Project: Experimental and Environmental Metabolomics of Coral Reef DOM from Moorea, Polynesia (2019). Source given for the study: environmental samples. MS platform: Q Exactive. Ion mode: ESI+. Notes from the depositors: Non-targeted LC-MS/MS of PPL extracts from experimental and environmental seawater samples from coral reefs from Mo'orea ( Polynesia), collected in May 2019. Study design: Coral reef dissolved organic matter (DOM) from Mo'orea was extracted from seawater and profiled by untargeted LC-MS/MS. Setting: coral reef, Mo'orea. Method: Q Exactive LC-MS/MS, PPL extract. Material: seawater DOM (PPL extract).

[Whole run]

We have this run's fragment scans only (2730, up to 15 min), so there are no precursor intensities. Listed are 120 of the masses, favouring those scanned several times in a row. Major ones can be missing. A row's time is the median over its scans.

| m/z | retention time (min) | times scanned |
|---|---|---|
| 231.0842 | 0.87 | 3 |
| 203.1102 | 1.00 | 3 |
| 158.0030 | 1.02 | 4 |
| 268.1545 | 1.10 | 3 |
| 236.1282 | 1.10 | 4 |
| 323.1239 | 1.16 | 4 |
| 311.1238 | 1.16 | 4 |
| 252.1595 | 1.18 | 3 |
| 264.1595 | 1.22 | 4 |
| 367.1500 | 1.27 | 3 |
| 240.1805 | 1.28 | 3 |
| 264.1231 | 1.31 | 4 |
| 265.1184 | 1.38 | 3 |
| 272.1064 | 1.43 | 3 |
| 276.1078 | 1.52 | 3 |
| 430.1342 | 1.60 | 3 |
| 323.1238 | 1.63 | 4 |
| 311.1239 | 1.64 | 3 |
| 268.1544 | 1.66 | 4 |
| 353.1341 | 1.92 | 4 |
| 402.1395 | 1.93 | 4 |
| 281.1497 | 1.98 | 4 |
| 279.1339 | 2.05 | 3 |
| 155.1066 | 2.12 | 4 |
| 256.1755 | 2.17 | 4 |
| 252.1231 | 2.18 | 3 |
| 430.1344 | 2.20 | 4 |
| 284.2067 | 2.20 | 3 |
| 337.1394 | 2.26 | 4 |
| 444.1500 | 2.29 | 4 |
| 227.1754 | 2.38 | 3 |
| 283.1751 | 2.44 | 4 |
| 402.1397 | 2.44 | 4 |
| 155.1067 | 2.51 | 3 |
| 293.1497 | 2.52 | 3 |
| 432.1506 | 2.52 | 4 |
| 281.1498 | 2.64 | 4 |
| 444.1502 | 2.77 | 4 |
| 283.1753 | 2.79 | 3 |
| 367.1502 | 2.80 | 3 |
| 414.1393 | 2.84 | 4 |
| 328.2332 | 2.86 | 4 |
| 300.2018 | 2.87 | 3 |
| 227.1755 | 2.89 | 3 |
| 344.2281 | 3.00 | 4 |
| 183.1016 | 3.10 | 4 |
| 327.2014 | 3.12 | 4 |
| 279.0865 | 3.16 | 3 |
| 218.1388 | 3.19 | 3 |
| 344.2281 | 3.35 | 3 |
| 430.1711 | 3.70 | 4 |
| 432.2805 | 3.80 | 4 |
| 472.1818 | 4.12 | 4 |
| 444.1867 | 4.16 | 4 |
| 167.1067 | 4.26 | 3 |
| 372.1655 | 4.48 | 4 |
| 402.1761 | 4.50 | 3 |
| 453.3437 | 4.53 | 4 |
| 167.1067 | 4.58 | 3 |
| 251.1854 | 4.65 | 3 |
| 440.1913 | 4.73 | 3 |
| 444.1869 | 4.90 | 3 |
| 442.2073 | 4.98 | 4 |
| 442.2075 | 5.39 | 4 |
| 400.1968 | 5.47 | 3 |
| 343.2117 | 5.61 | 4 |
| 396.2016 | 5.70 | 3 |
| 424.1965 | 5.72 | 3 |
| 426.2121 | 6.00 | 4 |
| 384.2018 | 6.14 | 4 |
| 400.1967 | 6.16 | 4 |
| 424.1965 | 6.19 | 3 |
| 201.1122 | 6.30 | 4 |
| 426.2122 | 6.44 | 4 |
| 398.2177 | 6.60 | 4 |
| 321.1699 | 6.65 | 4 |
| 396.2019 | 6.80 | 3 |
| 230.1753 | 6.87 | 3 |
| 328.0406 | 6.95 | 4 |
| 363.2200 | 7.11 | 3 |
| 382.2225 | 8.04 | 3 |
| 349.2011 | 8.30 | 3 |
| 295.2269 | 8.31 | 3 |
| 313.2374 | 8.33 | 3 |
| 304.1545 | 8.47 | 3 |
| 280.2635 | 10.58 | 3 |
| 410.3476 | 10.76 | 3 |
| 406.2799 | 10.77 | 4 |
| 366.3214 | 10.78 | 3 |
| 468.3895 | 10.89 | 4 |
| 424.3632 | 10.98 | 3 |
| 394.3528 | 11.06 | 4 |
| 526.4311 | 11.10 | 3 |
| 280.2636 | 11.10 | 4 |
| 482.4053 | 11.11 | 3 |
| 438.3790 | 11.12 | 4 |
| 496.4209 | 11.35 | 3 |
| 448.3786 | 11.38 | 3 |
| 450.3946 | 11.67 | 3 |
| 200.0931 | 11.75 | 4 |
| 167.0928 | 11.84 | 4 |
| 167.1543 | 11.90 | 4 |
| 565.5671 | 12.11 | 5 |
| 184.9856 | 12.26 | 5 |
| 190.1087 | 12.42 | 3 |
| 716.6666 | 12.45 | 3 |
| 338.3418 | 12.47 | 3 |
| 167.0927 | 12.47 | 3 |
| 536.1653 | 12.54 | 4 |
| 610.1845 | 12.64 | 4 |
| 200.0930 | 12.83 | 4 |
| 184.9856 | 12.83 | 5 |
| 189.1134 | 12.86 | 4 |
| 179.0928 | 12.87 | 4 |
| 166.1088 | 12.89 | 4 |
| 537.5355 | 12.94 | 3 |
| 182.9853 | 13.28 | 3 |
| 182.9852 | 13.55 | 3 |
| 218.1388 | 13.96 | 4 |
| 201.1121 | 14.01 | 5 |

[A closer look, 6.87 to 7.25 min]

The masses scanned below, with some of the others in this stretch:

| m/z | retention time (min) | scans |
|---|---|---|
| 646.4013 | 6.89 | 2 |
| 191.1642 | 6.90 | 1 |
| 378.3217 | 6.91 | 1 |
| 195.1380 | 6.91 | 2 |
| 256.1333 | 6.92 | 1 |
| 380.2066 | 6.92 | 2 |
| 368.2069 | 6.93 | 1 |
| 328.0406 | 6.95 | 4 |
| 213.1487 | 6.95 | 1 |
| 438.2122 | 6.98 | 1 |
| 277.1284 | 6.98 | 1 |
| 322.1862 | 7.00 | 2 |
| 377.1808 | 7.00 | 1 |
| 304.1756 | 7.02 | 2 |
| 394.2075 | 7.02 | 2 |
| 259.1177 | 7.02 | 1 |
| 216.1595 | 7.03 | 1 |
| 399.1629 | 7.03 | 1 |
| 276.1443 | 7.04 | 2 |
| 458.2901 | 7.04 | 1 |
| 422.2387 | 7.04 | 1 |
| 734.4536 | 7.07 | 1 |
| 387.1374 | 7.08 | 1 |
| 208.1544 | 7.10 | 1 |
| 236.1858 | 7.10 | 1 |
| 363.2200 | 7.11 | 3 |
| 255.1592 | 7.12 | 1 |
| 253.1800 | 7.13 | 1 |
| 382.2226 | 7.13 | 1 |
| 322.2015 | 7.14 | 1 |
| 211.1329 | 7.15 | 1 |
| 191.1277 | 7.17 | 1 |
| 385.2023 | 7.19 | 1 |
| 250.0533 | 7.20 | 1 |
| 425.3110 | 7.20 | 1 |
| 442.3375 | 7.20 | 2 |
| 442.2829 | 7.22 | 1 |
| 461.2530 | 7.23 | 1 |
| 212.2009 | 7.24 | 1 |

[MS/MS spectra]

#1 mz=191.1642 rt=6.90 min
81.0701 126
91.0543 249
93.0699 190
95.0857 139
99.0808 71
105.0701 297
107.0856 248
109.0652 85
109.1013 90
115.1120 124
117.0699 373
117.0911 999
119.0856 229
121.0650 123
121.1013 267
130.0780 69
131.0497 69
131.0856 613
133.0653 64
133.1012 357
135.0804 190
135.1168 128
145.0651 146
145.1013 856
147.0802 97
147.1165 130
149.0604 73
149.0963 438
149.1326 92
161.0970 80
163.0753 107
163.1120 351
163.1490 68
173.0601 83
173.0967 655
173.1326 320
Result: Likely formula C10H22O3 ([M+H]+, ion C10H23O3+). Much of the strong signal is not assigned to this ion.

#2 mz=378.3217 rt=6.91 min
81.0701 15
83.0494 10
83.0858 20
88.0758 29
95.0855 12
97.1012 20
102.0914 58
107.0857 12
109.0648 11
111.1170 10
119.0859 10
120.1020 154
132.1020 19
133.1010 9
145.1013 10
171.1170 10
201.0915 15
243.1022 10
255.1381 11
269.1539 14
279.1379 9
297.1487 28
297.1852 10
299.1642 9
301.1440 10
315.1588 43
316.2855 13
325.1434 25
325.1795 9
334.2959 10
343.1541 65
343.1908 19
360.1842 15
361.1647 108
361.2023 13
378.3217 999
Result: By mass alone: 171.1170 C13H15+, 145.1013 C11H13+, 133.1010 C10H13+, 132.1020 C6H14NO2+, 120.1020 C5H14NO2+, 119.0859 C9H11+, 111.1170 C8H15+, 109.0648 C7H9O+, 107.0857 C8H11+, 102.0914 C5H12NO+, 97.1012 C7H13+, 95.0855 C7H11+, 88.0758 C4H10NO+, 83.0858 C6H11+, 83.0494 C5H7O+, 81.0701 C6H9+.

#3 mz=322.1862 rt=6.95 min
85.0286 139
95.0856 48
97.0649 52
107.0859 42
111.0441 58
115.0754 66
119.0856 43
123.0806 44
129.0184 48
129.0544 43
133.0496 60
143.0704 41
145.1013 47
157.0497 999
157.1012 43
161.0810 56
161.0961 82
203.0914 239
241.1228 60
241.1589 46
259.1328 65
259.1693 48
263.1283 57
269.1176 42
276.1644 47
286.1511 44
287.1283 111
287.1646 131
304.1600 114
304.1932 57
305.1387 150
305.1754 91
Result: Likely formula C14H24O7 ([M+NH4]+, ion C14H28NO7+). Confidence 0.88.
Assigned peaks:
  203.0914 = C9H15O5+
  161.0961 = C11H13O+
  161.0810 = C7H13O4+
  157.1012 = C12H13+
  157.0497 = C7H9O4+
  145.1013 = C11H13+
  143.0704 = C7H11O3+
  133.0496 = C5H9O4+
  129.0544 = C6H9O3+
  129.0184 = C5H5O4+
  123.0806 = C8H11O+
  119.0856 = C9H11+
  115.0754 = C6H11O2+
  111.0441 = C6H7O2+
  107.0859 = C8H11+
  97.0649 = C6H9O+
  95.0856 = C7H11+
  85.0286 = C4H5O2+

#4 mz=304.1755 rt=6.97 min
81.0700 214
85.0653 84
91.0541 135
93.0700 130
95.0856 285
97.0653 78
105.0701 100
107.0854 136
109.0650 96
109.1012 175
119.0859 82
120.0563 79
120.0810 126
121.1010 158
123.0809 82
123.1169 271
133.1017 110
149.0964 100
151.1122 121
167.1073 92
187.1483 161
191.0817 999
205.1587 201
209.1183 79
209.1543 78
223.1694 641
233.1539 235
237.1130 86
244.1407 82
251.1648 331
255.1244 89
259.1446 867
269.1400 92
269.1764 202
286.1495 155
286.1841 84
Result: Composition C14H26NO6+; not identified further. This scan alone may not settle the call.

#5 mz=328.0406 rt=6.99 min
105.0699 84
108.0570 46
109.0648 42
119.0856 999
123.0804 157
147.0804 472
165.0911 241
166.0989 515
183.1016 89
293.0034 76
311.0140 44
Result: Ranked ion formulas (unconfirmed): C14H15ClNO4S+ 0.44. By mass alone: 123.0804 C8H11O+, 119.0856 C9H11+, 105.0699 C8H9+.

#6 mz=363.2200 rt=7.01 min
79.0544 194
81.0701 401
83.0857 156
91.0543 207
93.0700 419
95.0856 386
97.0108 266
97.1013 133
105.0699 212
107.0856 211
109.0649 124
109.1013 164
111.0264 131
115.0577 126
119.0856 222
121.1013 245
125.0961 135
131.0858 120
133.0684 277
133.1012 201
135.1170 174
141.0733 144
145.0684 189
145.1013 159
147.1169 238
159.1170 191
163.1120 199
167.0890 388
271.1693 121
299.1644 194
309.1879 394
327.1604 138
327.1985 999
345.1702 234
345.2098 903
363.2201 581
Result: Ion formula probably C18H35O5S+. Confidence 0.59.
Assigned peaks:
  363.2201 = C18H35O5S+ (precursor)
  345.2098 = C18H33O4S+
  327.1985 = C18H31O3S+
  309.1879 = C18H29O2S+
  167.0890 = C10H15S+
  163.1120 = C11H15O+
  159.1170 = C12H15+
  147.1169 = C11H15+
  145.1013 = C11H13+
  145.0684 = C7H13OS+
  141.0733 = C8H13S+
  135.1170 = C10H15+
  133.1012 = C10H13+
  133.0684 = C6H13OS+
  131.0858 = C10H11+
  125.0961 = C8H13O+
  121.1013 = C9H13+
  119.0856 = C9H11+
  115.0577 = C6H11S+
  111.0264 = C6H7S+
  109.1013 = C8H13+
  109.0649 = C7H9O+
  107.0856 = C8H11+
  105.0699 = C8H9+
  97.1013 = C7H13+
  97.0108 = C5H5S+
  95.0856 = C7H11+
  93.0700 = C7H9+
  91.0543 = C7H7+
  83.0857 = C6H11+
  81.0701 = C6H9+
  79.0544 = C6H7+

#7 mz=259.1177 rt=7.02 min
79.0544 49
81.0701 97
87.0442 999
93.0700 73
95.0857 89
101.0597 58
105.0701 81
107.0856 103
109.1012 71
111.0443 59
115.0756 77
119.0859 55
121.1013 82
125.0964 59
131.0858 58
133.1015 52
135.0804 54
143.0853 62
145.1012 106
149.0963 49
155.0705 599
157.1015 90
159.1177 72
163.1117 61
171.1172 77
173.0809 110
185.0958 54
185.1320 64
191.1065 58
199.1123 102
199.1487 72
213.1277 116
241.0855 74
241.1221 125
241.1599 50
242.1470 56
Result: Likely formula C12H18O6 ([M+H]+, ion C12H19O6+). Confidence 0.84.
Assigned peaks:
  173.0809 = C8H13O4+
  163.1117 = C11H15O+
  155.0705 = C8H11O3+
  149.0963 = C10H13O+
  145.1012 = C11H13+
  143.0853 = C11H11+
  135.0804 = C9H11O+
  133.1015 = C10H13+
  131.0858 = C10H11+
  125.0964 = C8H13O+
  121.1013 = C9H13+
  119.0859 = C9H11+
  115.0756 = C6H11O2+
  111.0443 = C6H7O2+
  109.1012 = C8H13+
  107.0856 = C8H11+
  105.0701 = C8H9+
  101.0597 = C5H9O2+
  95.0857 = C7H11+
  93.0700 = C7H9+
  87.0442 = C4H7O2+
  81.0701 = C6H9+
  79.0544 = C6H7+

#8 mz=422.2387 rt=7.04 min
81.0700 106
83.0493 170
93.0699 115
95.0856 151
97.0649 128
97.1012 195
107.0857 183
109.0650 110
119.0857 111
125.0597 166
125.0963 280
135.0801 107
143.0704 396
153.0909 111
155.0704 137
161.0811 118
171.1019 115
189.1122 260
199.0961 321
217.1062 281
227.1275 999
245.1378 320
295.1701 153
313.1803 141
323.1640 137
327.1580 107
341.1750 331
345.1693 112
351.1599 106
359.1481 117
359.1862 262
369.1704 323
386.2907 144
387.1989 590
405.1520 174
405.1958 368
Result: Ion formula probably C19H36NO9+.
Assigned peaks:
  245.1378 = C12H21O5+
  227.1275 = C12H19O4+
  199.0961 = C10H15O4+
  189.1122 = C9H17O4+
  171.1019 = C9H15O3+
  161.0811 = C7H13O4+
  155.0704 = C8H11O3+
  153.0909 = C9H13O2+
  143.0704 = C7H11O3+
  135.0801 = C9H11O+
  125.0963 = C8H13O+
  125.0597 = C7H9O2+
  119.0857 = C9H11+
  109.0650 = C7H9O+
  107.0857 = C8H11+
  97.1012 = C7H13+
  97.0649 = C6H9O+
  95.0856 = C7H11+
  93.0699 = C7H9+
  83.0493 = C5H7O+
  81.0700 = C6H9+

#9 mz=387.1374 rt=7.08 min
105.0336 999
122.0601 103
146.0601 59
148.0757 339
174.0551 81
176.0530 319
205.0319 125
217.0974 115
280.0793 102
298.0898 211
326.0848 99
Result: Likely formula C20H22N2O4S ([M+H]+, ion C20H23N2O4S+). Confidence 0.90.
Assigned peaks:
  326.0848 = C18H16NO3S+
  298.0898 = C17H16NO2S+
  280.0793 = C17H14NOS+
  217.0974 = C12H13N2O2+
  205.0319 = C11H9O2S+
  176.0530 = C10H10NS+
  174.0551 = C10H8NO2+
  148.0757 = C9H10NO+
  146.0601 = C9H8NO+
  122.0601 = C7H8NO+
  105.0336 = C7H5O+

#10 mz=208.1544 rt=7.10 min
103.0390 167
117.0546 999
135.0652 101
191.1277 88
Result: Likely formula C9H18O4 ([M+NH4]+, ion C9H22NO4+). Much of the strong signal is not assigned to this ion.

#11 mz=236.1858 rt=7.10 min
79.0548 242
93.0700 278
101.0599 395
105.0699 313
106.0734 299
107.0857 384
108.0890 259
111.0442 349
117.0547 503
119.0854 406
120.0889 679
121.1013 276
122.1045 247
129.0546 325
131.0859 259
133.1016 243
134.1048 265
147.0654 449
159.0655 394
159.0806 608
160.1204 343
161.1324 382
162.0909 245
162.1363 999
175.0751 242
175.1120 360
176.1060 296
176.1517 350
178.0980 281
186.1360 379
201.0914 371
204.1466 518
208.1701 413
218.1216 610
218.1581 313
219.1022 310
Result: Composition C11H26NO4+; not identified further. This scan alone may not settle the call. Much of the strong signal is not assigned to this ion.

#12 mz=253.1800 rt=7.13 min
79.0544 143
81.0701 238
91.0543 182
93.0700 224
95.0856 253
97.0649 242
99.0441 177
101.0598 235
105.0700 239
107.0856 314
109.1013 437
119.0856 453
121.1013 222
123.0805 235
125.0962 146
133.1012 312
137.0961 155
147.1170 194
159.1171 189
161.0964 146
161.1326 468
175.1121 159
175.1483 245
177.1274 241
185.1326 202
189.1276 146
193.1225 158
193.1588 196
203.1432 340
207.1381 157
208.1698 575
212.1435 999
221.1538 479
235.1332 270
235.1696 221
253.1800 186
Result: Composition C15H25O3+; not identified further. Confidence 1.00.
Assigned peaks:
  253.1800 = C15H25O3+ (precursor)
  235.1696 = C15H23O2+
  221.1538 = C14H21O2+
  207.1381 = C13H19O2+
  203.1432 = C14H19O+
  193.1588 = C13H21O+
  193.1225 = C12H17O2+
  189.1276 = C13H17O+
  185.1326 = C14H17+
  177.1274 = C12H17O+
  175.1483 = C13H19+
  175.1121 = C12H15O+
  161.1326 = C12H17+
  159.1171 = C12H15+
  147.1170 = C11H15+
  137.0961 = C9H13O+
  133.1012 = C10H13+
  125.0962 = C8H13O+
  123.0805 = C8H11O+
  121.1013 = C9H13+
  119.0856 = C9H11+
  109.1013 = C8H13+
  107.0856 = C8H11+
  105.0700 = C8H9+
  101.0598 = C5H9O2+
  99.0441 = C5H7O2+
  97.0649 = C6H9O+
  95.0856 = C7H11+
  93.0700 = C7H9+
  91.0543 = C7H7+
  81.0701 = C6H9+
  79.0544 = C6H7+
Candidates for C15H24O3 [M+H]+, with the chance of each:
  CCC=CCC1C(=O)CCC1CCCC(=O)OC 0.26
  5-methoxytetradeca-6,8,11-trienoic acid, CCC=CCC=CC=CC(CCCC(=O)O)OC 0.04
  none of these 0.70

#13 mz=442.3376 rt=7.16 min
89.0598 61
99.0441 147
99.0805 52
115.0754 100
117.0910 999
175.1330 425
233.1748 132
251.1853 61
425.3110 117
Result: [M+NH4]+ of C21H44O8, probably PPG (7), CC(O)COC(C)COC(C)COC(C)COC(C)COC(C)COC(C)CO. Confidence 0.75. Class: Organooxygen compounds.
Assigned peaks:
  425.3110 = C21H45O8+
  251.1853 = C12H27O5+
  233.1748 = C12H25O4+
  175.1330 = C9H19O3+
  117.0910 = C6H13O2+
  115.0754 = C6H11O2+
  99.0805 = C6H11O+
  99.0441 = C5H7O2+
  89.0598 = C4H9O2+
Candidates for C21H44O8 [M+NH4]+, with the chance of each:
  PPG (7), CC(O)COC(C)COC(C)COC(C)COC(C)COC(C)COC(C)CO 0.75
  CC(O)COCC(C)OCC(C)OCC(C)OCC(C)OCC(C)OCC(C)O 0.04
  none of these 0.21

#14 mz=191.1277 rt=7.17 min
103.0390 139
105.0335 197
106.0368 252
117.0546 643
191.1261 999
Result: Elutes with scan 10, and the two masses fit one molecule, C9H18O4, as [M+NH4]+ there and [M+H]+ here. Going by this scan only: By mass alone: 117.0546 C5H9O3+, 103.0390 C4H7O3+.

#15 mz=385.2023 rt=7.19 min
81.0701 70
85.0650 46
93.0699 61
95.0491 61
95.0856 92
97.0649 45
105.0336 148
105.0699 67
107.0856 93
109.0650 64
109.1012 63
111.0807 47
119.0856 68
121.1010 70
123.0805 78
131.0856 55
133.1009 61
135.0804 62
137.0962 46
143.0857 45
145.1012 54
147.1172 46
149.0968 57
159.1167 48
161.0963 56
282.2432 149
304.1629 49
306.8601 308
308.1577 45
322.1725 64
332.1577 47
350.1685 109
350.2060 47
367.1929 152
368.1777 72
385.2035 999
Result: Losses from the precursor: H2O to 367.1929. By mass alone: 159.1167 C12H15+, 147.1172 C11H15+, 145.1012 C11H13+, 143.0857 C11H11+, 137.0962 C9H13O+, 135.0804 C9H11O+, 133.1009 C10H13+, 131.0856 C10H11+, 123.0805 C8H11O+, 121.1010 C9H13+, 119.0856 C9H11+, 111.0807 C7H11O+, 109.1012 C8H13+, 109.0650 C7H9O+, 107.0856 C8H11+, 105.0699 C8H9+, 97.0649 C6H9O+, 95.0856 C7H11+, 95.0491 C6H7O+, 93.0699 C7H9+, 85.0650 C5H9O+, 81.0701 C6H9+.

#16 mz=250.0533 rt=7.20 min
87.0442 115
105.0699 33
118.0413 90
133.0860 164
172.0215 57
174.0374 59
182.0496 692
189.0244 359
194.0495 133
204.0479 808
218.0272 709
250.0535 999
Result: Ion formula probably C12H12NO3S+. Confidence 0.56.
Assigned peaks:
  250.0535 = C12H12NO3S+ (precursor)
  218.0272 = C11H8NO2S+
  204.0479 = C11H10NOS+
  189.0244 = C10H7NOS+•
  174.0374 = C10H8NS+
  172.0215 = C10H6NS+
  118.0413 = C8H6O+•
  105.0699 = C8H9+
  87.0442 = C4H7O2+

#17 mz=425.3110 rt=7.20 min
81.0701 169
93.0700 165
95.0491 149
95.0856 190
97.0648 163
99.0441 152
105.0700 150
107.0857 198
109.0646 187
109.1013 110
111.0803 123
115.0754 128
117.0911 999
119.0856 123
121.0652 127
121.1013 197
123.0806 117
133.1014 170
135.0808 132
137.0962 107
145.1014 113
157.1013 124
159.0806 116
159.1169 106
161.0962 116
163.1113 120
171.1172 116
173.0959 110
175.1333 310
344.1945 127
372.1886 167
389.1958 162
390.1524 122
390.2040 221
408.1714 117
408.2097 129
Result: Appears at about the same time as scan 13, and together they fit one molecule, C21H44O8, as [M+NH4]+ there and [M+H]+ here. [M+H]+ of C21H44O8; probably PPG (7), CC(O)COC(C)COC(C)COC(C)COC(C)COC(C)COC(C)CO or a near isomer. Confidence 0.81. Class: Organooxygen compounds.
Assigned peaks:
  175.1333 = C9H19O3+
  173.0959 = C12H13O+
  171.1172 = C13H15+
  163.1113 = C11H15O+
  161.0962 = C11H13O+
  159.1169 = C12H15+
  159.0806 = C11H11O+
  157.1013 = C12H13+
  145.1014 = C11H13+
  137.0962 = C9H13O+
  135.0808 = C9H11O+
  133.1014 = C10H13+
  123.0806 = C8H11O+
  121.1013 = C9H13+
  121.0652 = C8H9O+
  119.0856 = C9H11+
  117.0911 = C6H13O2+
  115.0754 = C6H11O2+
  111.0803 = C7H11O+
  109.1013 = C8H13+
  109.0646 = C7H9O+
  107.0857 = C8H11+
  105.0700 = C8H9+
  99.0441 = C5H7O2+
  97.0648 = C6H9O+
  95.0856 = C7H11+
  95.0491 = C6H7O+
  93.0700 = C7H9+
  81.0701 = C6H9+
Candidates for C21H44O8 [M+H]+, with the chance of each:
  PPG (7), CC(O)COC(C)COC(C)COC(C)COC(C)COC(C)COC(C)CO 0.33
  none of these 0.67

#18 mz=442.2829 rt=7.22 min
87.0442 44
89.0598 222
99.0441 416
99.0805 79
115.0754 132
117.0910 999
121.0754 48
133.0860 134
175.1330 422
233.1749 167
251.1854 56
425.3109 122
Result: Ranked ion formulas (unconfirmed): C20H44NO7S+ 0.09. By mass alone: 133.0860 C6H13O3+, 117.0910 C6H13O2+, 115.0754 C6H11O2+, 99.0805 C6H11O+, 99.0441 C5H7O2+, 89.0598 C4H9O2+. Possible markers: 89.0598 (polyethylene glycol unit).

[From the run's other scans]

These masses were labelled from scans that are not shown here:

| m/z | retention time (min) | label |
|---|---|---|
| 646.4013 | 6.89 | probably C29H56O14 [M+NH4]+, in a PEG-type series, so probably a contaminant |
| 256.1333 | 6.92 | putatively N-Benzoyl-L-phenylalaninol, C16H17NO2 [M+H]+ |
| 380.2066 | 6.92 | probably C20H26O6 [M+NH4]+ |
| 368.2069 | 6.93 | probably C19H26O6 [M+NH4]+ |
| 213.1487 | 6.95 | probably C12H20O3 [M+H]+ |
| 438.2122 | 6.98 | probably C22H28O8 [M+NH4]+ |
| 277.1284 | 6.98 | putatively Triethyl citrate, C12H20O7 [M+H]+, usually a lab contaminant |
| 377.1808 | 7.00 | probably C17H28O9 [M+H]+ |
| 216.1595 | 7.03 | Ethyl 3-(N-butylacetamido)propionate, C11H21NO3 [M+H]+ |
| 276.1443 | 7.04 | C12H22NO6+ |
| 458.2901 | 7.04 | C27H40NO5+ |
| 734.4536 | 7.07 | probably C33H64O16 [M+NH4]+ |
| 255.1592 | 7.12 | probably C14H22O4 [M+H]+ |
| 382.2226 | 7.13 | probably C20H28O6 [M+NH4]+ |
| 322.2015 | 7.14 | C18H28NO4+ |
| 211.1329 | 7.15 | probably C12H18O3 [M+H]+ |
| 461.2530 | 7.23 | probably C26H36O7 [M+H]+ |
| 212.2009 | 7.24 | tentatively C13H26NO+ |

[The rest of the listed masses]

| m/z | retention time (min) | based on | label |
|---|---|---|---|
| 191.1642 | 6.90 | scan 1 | probably C10H22O3 [M+H]+ (the spectrum may be mixed) |
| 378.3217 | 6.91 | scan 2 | unassigned |
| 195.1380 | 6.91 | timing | probably [M+H-H2O]+ of the molecule that gives 213.1487 (C12H20O3) |
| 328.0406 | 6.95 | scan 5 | unassigned |
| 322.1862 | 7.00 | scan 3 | probably C14H24O7 [M+NH4]+ |
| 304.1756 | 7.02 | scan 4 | probably C14H26NO6+ |
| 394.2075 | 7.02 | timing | probably [M+NH4]+ of the molecule that gives 377.1808 (C17H28O9) |
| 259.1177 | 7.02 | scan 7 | probably C12H18O6 [M+H]+ |
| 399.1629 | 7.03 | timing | probably [M+Na]+ of the molecule that gives 377.1808 (C17H28O9) |
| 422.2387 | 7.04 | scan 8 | tentatively C19H36NO9+ |
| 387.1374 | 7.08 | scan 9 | probably C20H22N2O4S [M+H]+ |
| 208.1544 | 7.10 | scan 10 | probably C9H18O4 [M+NH4]+ (the spectrum may be mixed) |
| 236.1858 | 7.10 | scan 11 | probably C11H26NO4+ (the spectrum may be mixed) |
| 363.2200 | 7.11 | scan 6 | tentatively C18H35O5S+ |
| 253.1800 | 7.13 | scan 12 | C15H25O3+ |
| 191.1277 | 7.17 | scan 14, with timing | probably [M+H]+ of the molecule that gives 208.1544 (C9H18O4) |
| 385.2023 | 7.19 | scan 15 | unassigned |
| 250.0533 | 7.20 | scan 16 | tentatively C12H12NO3S+ |
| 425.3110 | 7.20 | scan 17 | likely PPG (7) or an isomer, C21H44O8 [M+H]+, usually a lab contaminant |
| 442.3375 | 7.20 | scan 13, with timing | probably [M+NH4]+ of the molecule that gives 425.3110 (likely PPG (7) or an isomer), usually a lab contaminant |
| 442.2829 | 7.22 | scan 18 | unassigned |

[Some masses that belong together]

- At 6.95 min, 2 masses probably come from one molecule, C12H20O3: 213.1487 [M+H]+ and 195.1380 [M+H-H2O]+.
- At 7.00 min, 3 masses probably come from one molecule, C17H28O9: 377.1808 [M+H]+, 399.1629 [M+Na]+ and 394.2075 [M+NH4]+.
- At 7.10 min, 2 masses probably come from one molecule, C9H18O4: 208.1544 [M+NH4]+ and 191.1277 [M+H]+.
- At 7.20 min, 2 masses probably come from one molecule, likely PPG (7) or an isomer (C21H44O8), usually a lab contaminant: 425.3110 [M+H]+ and 442.3375 [M+NH4]+.